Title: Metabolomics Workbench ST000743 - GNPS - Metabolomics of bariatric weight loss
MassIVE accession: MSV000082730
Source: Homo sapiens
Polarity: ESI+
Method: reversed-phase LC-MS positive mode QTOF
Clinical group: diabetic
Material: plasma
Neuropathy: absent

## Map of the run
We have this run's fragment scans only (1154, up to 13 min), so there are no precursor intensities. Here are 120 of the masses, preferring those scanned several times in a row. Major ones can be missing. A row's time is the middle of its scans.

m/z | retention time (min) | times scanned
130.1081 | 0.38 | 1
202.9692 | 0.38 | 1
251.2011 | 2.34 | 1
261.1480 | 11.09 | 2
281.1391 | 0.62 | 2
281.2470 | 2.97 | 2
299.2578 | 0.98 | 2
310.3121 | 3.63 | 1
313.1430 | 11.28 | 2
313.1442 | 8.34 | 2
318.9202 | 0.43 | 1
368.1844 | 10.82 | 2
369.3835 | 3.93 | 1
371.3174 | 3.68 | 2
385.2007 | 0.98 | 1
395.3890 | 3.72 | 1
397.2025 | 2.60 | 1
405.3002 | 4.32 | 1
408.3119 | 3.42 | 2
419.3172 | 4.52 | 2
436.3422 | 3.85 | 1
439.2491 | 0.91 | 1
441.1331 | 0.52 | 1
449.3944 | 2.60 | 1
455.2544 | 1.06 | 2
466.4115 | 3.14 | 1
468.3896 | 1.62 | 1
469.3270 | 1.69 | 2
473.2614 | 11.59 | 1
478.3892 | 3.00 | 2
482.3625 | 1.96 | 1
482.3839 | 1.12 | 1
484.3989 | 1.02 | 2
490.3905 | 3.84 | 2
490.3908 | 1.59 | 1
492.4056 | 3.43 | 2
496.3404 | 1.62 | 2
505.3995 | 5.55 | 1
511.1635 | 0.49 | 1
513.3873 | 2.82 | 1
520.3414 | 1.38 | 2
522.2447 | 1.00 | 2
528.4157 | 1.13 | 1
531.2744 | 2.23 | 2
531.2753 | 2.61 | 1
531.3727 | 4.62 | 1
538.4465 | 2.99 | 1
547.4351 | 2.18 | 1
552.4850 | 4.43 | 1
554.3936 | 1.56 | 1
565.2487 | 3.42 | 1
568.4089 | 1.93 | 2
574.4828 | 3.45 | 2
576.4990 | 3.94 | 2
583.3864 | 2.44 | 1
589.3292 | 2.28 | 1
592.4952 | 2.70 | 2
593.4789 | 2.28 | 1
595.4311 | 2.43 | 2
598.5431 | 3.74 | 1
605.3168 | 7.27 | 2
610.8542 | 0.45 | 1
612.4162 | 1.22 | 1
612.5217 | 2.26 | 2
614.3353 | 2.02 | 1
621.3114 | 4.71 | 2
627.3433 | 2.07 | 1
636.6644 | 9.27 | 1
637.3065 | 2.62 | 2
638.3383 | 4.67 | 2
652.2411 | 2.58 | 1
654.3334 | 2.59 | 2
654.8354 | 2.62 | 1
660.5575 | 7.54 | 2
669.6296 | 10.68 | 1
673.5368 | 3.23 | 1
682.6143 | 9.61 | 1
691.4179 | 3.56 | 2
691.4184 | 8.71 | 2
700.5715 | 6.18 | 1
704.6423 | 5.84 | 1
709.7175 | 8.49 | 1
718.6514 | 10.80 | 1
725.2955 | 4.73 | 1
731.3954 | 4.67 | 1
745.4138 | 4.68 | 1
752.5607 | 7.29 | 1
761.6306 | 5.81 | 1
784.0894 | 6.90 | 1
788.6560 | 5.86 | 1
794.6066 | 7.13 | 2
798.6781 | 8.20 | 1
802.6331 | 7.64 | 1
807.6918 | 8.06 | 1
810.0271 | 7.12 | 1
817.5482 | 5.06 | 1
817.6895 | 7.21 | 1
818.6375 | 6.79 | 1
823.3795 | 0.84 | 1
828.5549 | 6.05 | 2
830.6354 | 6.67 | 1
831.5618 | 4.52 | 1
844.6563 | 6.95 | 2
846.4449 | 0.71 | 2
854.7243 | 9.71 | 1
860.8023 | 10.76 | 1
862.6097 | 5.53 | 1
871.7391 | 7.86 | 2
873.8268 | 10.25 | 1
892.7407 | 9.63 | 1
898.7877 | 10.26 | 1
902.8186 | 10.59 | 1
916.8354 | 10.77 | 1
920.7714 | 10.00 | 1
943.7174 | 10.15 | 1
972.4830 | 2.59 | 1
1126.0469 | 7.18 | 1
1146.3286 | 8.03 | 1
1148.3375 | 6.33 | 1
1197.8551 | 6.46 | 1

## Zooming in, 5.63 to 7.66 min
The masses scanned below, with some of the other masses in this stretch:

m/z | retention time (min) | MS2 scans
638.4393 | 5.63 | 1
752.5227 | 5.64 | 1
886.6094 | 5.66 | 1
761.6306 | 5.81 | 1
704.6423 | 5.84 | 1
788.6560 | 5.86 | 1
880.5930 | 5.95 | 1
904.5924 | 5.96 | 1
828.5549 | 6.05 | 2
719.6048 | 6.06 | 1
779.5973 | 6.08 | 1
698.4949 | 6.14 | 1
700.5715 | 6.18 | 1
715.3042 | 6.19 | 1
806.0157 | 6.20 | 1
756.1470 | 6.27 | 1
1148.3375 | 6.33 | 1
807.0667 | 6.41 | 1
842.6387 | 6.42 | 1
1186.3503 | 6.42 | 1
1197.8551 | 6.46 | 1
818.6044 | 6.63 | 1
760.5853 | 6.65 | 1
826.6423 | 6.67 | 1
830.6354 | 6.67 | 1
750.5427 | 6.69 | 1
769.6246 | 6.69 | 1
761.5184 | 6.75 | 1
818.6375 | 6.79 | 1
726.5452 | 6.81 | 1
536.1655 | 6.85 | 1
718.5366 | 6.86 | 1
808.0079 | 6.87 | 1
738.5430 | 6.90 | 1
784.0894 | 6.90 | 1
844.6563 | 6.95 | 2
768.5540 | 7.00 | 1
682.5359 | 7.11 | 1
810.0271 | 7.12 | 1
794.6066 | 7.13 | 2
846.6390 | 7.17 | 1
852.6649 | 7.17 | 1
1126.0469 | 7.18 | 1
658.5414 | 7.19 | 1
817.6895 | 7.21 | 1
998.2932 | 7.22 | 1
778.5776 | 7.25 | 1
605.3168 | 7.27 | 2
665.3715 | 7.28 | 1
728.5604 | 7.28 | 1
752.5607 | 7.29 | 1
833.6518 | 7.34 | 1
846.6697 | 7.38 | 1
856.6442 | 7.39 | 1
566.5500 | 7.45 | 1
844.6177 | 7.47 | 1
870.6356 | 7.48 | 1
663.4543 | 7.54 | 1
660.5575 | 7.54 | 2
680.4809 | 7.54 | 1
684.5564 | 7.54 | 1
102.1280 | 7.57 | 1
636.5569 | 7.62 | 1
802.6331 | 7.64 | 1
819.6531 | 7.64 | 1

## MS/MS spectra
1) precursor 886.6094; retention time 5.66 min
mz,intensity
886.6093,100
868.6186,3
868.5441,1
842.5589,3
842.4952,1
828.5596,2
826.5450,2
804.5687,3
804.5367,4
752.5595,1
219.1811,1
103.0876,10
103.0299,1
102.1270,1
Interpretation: Fragments with one fitting formula: 103.0876 C4H11N2O+, 102.1270 C6H16N+.

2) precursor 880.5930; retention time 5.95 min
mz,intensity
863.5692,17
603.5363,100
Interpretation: Ion C45H87NO13P+, likely [M+NH4]+ of C45H83O13P; structure open. Confidence 0.90. Class: Glycerophospholipids.
Peak formulas, by exact mass: 603.5363 C39H71O4+; 863.5692 C45H84O13P+ loss of NH3

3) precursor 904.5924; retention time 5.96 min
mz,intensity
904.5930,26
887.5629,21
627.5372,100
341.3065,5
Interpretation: Composition C47H87NO13P+; not identified further. Confidence 0.99.
Peak formulas, by exact mass: 341.3065 C21H41O3+; 887.5629 C47H84O13P+ loss of NH3; 904.5930 C47H87NO13P+ (precursor)

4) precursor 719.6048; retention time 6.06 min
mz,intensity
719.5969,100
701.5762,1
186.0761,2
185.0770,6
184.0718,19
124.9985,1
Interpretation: Fragments are those of a sphingomyelin. Mass fits SM 35:0;O2, C40H83N2O6P, as [M+H]+. Only the total of carbons and double bonds is known.

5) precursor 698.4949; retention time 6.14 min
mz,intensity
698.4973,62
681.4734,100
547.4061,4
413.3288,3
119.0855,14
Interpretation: Tentative composition C42H68NO7+. Confidence 0.58.
Structure candidates for C42H64O7 [M+NH4]+, most likely first: CCCCCCCCCCCCCCCCCC(=O)OCC(O)C1OC(c2ccc(C)c(C)c2)OC2COC(c3ccc(C)c(C)c3)OC21 (14%); something else (86%)
Peak formulas, by exact mass: 119.0855 C9H11+; 681.4734 C42H65O7+ loss of NH3; 698.4973 C42H68NO7+ (precursor)

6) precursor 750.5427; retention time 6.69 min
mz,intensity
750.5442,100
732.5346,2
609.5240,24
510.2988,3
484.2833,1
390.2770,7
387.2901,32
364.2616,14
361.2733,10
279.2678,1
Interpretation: Ion C43H77NO7P+, likely [M+H]+ of C43H76NO7P; structure open. Confidence 0.99. Class: Glycerophospholipids.
Peak formulas, by exact mass: 361.2733 C23H37O3+; 387.2901 C25H39O3+; 510.2988 C27H45NO6P+; 609.5240 C41H69O3+ loss of C2H8NO4P; 732.5346 C43H75NO6P+ loss of H2O; 750.5442 C43H77NO7P+ (precursor)

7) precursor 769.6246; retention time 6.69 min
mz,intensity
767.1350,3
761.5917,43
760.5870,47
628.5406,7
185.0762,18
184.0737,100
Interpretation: Precursor ion composition C44H86N2O6P+; no structure assigned.
Peak formulas, by exact mass: 184.0737 C5H15NO4P+; 628.5406 C37H75NO4P+ loss of C7H11NO2

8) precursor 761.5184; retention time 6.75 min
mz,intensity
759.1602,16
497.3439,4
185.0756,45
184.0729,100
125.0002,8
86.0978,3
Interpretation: Likely the lipid SM 38:8;O3 (C43H73N2O7P, [M+H]+). Confidence 0.75.
Peak formulas, by exact mass: 125.0002 C2H6O4P+; 184.0729 C5H15NO4P+

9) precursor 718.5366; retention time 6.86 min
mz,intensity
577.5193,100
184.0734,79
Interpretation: Composition C39H77NO8P+; not identified further. Confidence 0.99.
Peak formulas, by exact mass: 184.0734 C5H15NO4P+; 577.5193 C37H69O4+ loss of C2H8NO4P

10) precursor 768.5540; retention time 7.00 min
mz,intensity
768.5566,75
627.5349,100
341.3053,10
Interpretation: Composition C43H79NO8P+; not identified further. Confidence 0.99.
Peak formulas, by exact mass: 341.3053 C21H41O3+; 627.5349 C41H71O4+ loss of C2H8NO4P; 768.5566 C43H79NO8P+ (precursor)

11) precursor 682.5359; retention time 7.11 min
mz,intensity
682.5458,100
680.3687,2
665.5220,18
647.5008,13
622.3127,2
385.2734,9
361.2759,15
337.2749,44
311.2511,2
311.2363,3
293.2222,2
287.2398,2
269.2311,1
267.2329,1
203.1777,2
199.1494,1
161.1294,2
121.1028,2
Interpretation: Composition C43H72NO5+; not identified further. Confidence 1.00.
Peak formulas, by exact mass: 311.2363 C22H31O+; 337.2749 C21H37O3+; 385.2734 C25H37O3+; 647.5008 C43H67O4+ loss of H2O + NH3; 682.5458 C43H72NO5+ (precursor)

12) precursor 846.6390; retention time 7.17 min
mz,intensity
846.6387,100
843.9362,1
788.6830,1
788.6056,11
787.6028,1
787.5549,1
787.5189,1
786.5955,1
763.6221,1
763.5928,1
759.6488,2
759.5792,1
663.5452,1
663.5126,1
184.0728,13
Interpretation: ether phosphatidylcholine; PC O-42:7; C50H88NO7P; [M+H]+. Sum composition; the individual chains are not resolved.
Peak formulas, by exact mass: 184.0728 C5H15NO4P+; 663.5126 C40H72O5P+ loss of C10H17NO2; 663.5452 C41H76O4P+ loss of C9H13NO3; 787.6028 C48H84O6P+ loss of C2H5NO; 788.6056 C48H85O6P+•; 846.6387 C50H89NO7P+ (precursor)

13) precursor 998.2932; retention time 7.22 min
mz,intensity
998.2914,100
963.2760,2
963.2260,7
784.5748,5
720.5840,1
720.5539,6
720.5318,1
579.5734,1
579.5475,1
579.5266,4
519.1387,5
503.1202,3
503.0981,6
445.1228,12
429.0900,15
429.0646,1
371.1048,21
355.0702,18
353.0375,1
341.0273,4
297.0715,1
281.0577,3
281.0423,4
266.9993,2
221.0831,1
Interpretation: Likely siloxane background ion. A better scan would help confirm this. Confidence 0.93.

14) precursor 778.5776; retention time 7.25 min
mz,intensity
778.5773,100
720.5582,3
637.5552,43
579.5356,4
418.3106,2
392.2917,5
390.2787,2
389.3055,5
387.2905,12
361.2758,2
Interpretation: A weak lead: PE O-40:6, C45H80NO7P, [M+H]+. Confidence 0.53.
Peak formulas, by exact mass: 387.2905 C25H39O3+; 389.3055 C25H41O3+; 392.2917 C20H43NO4P+; 579.5356 C37H71O4+ loss of C8H10NO3P; 637.5552 C43H73O3+ loss of C2H8NO4P; 778.5773 C45H81NO7P+ (precursor)

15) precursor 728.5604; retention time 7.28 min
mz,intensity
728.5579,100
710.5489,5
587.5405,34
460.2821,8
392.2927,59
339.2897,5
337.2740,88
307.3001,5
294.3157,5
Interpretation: A weak lead: PE O-36:3, C41H78NO7P, [M+H]+. Confidence 0.52.
Peak formulas, by exact mass: 294.3157 C20H40N+; 307.3001 C21H39O+; 337.2740 C21H37O3+; 339.2897 C21H39O3+; 460.2821 C23H43NO6P+; 587.5405 C39H71O3+ loss of C2H8NO4P; 710.5489 C41H77NO6P+ loss of H2O; 728.5579 C41H79NO7P+ (precursor)

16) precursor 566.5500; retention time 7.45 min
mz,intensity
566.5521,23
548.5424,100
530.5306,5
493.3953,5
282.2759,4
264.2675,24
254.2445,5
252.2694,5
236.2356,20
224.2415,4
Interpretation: A weak lead: Cer 36:1;O2, C36H71NO3, [M+H]+. Confidence 0.64.
Peak formulas, by exact mass: 236.2356 C16H30N+; 252.2694 C17H34N+; 264.2675 C18H34N+; 530.5306 C36H68NO+ loss of 2 H2O; 548.5424 C36H70NO2+ loss of H2O; 566.5521 C36H72NO3+ (precursor)

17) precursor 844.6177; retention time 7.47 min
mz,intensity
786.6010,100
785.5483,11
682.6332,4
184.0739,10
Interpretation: Tentative composition C48H88NNaO7P+.

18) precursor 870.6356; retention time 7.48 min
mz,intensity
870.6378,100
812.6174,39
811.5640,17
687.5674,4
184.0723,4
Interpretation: Tentative composition C50H90NNaO7P+.

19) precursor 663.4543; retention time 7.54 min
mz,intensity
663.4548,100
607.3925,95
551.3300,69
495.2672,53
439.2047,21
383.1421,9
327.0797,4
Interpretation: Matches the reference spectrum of Tris(2,4-di-tert-butylphenyl)phosphate. Formula C42H63O4P, ion [M+H]+, structure CC(C)(C)c1ccc(OP(=O)(Oc2ccc(C(C)(C)C)cc2C(C)(C)C)Oc2ccc(C(C)(C)C)cc2C(C)(C)C)c(C(C)(C)C)c1.
Peak formulas, by exact mass: 383.1421 C22H24O4P+; 439.2047 C26H32O4P+; 495.2672 C30H40O4P+ loss of C12H24; 551.3300 C34H48O4P+ loss of C8H16; 607.3925 C38H56O4P+ loss of C4H8; 663.4548 C42H64O4P+ (precursor)

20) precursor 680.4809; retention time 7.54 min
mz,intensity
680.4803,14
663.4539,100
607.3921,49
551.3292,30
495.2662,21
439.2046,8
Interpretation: Comes out with scan 19, and the two masses fit one molecule, C42H63O4P, as [M+H]+ there and [M+NH4]+ here. Tentatively Tris(2,4-di-tert-butylphenyl)phosphate, CC(C)(C)c1ccc(OP(=O)(Oc2ccc(C(C)(C)C)cc2C(C)(C)C)Oc2ccc(C(C)(C)C)cc2C(C)(C)C)c(C(C)(C)C)c1 (C42H63O4P, [M+NH4]+). Confidence 0.61. Class: Organic phosphoric acids and derivatives.
Structure candidates for C42H63O4P [M+NH4]+, most likely first: Tris(2,4-di-tert-butylphenyl)phosphate, CC(C)(C)c1ccc(OP(=O)(Oc2ccc(C(C)(C)C)cc2C(C)(C)C)Oc2ccc(C(C)(C)C)cc2C(C)(C)C)c(C(C)(C)C)c1 (61%); tris(3,5-ditert-butylphenyl) phosphate, CC(C)(C)c1cc(OP(=O)(Oc2cc(C(C)(C)C)cc(C(C)(C)C)c2)Oc2cc(C(C)(C)C)cc(C(C)(C)C)c2)cc(C(C)(C)C)c1 (4%); something else (35%)
Peak formulas, by exact mass: 439.2046 C26H32O4P+; 495.2662 C30H40O4P+ loss of C12H27N; 551.3292 C34H48O4P+ loss of C8H19N; 607.3921 C38H56O4P+ loss of C4H11N; 663.4539 C42H64O4P+ loss of NH3; 680.4803 C42H67NO4P+ (precursor)

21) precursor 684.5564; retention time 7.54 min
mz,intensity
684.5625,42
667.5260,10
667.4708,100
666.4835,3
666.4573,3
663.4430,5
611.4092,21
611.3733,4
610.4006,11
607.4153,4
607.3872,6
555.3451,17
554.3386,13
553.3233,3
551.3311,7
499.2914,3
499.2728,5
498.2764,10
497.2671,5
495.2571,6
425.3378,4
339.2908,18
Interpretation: Tentative composition C43H74NO5+. Some main peaks are unassigned, so the spectrum may be mixed.

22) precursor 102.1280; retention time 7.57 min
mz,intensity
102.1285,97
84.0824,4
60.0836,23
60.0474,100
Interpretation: Tentative composition C6H16N+.

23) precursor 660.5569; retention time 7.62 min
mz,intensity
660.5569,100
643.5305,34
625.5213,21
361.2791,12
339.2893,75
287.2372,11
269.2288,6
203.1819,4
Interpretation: Ion C41H74NO5+, likely [M+NH4]+ of C41H70O5; structure open. Confidence 1.00.
Peak formulas, by exact mass: 287.2372 C20H31O+; 339.2893 C21H39O3+; 625.5213 C41H69O4+ loss of H2O + NH3; 643.5305 C41H71O5+ loss of NH3; 660.5569 C41H74NO5+ (precursor)

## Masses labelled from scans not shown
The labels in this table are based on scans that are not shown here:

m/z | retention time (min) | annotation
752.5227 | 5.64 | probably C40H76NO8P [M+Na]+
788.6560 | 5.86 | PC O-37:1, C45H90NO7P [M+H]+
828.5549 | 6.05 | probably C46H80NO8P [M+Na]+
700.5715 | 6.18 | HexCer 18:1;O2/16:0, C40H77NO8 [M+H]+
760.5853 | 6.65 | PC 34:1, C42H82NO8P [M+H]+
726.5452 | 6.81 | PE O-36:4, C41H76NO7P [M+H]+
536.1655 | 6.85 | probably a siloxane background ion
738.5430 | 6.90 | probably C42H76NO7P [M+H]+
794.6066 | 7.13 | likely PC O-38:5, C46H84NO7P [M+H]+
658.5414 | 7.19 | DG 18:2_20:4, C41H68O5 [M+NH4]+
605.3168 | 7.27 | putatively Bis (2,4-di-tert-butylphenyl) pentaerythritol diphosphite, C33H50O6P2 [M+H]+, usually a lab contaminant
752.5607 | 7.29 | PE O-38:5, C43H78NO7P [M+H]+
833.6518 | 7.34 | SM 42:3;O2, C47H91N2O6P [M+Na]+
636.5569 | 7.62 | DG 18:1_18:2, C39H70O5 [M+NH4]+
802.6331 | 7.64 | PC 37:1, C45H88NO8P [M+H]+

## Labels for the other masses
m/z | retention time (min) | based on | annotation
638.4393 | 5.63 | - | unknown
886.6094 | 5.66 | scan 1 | unknown
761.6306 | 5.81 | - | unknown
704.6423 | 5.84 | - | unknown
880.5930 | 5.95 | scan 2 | probably C45H83O13P [M+NH4]+
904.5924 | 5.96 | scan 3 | C47H87NO13P+
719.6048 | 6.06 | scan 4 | SM 35:0;O2, C40H83N2O6P [M+H]+
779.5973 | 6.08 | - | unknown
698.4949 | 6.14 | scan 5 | tentatively C42H68NO7+
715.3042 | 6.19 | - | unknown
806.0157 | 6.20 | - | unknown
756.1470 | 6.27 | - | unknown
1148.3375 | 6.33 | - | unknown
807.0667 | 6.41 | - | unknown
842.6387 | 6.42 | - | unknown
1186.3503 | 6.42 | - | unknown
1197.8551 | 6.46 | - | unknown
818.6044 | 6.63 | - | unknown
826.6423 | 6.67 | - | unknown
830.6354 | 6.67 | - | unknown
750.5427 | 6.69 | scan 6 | probably C43H76NO7P [M+H]+
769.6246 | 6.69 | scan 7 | C44H86N2O6P+
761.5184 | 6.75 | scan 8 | likely SM 38:8;O3, C43H73N2O7P [M+H]+
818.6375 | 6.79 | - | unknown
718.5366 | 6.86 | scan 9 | C39H77NO8P+
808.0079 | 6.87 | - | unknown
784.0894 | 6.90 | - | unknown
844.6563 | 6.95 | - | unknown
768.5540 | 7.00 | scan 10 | C43H79NO8P+
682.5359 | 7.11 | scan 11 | C43H72NO5+
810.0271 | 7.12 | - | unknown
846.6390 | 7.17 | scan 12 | PC O-42:7, C50H88NO7P [M+H]+
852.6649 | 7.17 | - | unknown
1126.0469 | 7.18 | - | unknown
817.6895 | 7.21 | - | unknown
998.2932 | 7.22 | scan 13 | probably a siloxane background ion
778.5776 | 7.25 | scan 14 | tentatively PE O-40:6, C45H80NO7P [M+H]+
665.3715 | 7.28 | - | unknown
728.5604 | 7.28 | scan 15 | tentatively PE O-36:3, C41H78NO7P [M+H]+
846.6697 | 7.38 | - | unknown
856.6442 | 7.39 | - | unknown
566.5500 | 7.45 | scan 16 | tentatively Cer 36:1;O2, C36H71NO3 [M+H]+
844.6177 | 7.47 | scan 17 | tentatively C48H88NNaO7P+
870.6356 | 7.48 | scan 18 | tentatively C50H90NNaO7P+
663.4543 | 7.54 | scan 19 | putatively Tris(2,4-di-tert-butylphenyl)phosphate, C42H63O4P [M+H]+, usually a lab contaminant
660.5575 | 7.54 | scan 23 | probably C41H70O5 [M+NH4]+
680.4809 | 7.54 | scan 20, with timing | probably [M+NH4]+ of the molecule that gives 663.4543 (putatively Tris(2,4-di-tert-butylphenyl)phosphate), usually a lab contaminant
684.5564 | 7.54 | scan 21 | tentatively C43H74NO5+ (the spectrum may be mixed)
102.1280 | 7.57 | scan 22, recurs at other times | tentatively C6H16N+ (perhaps background, or a peak's tail)
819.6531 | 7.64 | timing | probably [M+NH4]+ of the molecule that gives 802.6331 (PC 37:1)

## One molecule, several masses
- At 7.54 min, 2 masses probably come from one molecule, putatively Tris(2,4-di-tert-butylphenyl)phosphate (C42H63O4P), usually a lab contaminant: 663.4543 [M+H]+ and 680.4809 [M+NH4]+.
- At 7.64 min, 2 masses probably come from one molecule, PC 37:1 (C45H88NO8P): 802.6331 [M+H]+ and 819.6531 [M+NH4]+.